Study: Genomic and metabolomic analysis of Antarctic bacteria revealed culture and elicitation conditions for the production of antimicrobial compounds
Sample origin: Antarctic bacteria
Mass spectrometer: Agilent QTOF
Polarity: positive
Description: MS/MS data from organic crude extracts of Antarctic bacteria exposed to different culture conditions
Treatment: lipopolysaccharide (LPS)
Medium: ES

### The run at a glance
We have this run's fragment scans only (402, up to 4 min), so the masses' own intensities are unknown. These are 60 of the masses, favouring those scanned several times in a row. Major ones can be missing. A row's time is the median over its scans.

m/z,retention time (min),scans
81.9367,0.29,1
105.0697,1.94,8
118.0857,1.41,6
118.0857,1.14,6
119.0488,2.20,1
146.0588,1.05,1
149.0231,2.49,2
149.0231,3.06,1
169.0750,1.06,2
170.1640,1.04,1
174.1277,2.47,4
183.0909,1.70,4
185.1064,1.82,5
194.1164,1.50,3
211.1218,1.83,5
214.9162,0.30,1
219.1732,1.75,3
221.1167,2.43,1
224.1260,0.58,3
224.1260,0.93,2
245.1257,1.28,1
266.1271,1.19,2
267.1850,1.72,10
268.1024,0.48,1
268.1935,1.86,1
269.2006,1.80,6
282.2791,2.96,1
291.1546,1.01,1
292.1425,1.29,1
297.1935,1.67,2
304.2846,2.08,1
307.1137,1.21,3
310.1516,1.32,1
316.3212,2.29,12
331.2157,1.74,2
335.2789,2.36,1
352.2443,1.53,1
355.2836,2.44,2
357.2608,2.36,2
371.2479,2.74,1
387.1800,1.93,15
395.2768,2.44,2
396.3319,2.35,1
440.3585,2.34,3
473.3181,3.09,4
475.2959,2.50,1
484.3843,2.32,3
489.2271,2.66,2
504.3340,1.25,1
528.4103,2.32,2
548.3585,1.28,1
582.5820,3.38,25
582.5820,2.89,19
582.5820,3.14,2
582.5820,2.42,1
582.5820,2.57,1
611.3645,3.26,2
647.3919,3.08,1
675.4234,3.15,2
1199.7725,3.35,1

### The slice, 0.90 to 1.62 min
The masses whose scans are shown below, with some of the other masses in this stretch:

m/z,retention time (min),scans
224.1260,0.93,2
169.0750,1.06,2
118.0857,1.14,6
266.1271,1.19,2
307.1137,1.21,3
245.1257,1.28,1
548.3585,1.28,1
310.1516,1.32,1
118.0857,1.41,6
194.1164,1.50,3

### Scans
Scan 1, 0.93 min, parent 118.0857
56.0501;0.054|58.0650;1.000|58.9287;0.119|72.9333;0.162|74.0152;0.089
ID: The ion is C5H12NO2+. Confidence 1.00.
Peak formulas, by exact mass: 58.0650: C3H8N+ | 56.0501: C3H6N+

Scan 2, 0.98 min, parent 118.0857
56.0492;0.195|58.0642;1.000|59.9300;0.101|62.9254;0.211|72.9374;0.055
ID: The ion is C5H12NO2+. Confidence 1.00.
Peak formulas, by exact mass: 58.0642: C3H8N+ | 56.0492: C3H6N+

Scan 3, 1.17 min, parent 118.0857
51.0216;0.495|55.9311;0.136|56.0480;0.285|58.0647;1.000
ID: The ion is C5H12NO2+. Confidence 0.91.
Peak formulas, by exact mass: 58.0647: C3H8N+ | 56.0480: C3H6N+ | 51.0216: C4H3+

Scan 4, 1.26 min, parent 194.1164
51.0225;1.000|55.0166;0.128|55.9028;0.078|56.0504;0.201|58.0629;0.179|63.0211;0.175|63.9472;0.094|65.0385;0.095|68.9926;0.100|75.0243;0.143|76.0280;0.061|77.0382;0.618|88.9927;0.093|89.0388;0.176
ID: The ion is C11H16NO2+. Confidence 1.00.
Peak formulas, by exact mass: 89.0388: C7H5+ | 77.0382: C6H5+ | 65.0385: C5H5+ | 63.0211: C5H3+ | 56.0504: C3H6N+ | 55.0166: C3H3O+ | 51.0225: C4H3+

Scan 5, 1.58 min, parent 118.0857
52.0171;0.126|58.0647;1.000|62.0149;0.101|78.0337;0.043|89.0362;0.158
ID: The ion is C5H12NO2+. Confidence 0.98.
Peak formulas, by exact mass: 58.0647: C3H8N+ | 52.0171: C3H2N+

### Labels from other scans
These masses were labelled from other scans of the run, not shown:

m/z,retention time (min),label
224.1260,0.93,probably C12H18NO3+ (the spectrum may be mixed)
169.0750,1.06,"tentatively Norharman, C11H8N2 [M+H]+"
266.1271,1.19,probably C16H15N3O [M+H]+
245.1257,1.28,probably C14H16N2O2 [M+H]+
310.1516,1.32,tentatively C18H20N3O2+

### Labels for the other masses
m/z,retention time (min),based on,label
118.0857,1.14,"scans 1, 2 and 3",C5H12NO2+
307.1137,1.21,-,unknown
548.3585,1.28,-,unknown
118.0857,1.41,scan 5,C5H12NO2+
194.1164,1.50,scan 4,C11H16NO2+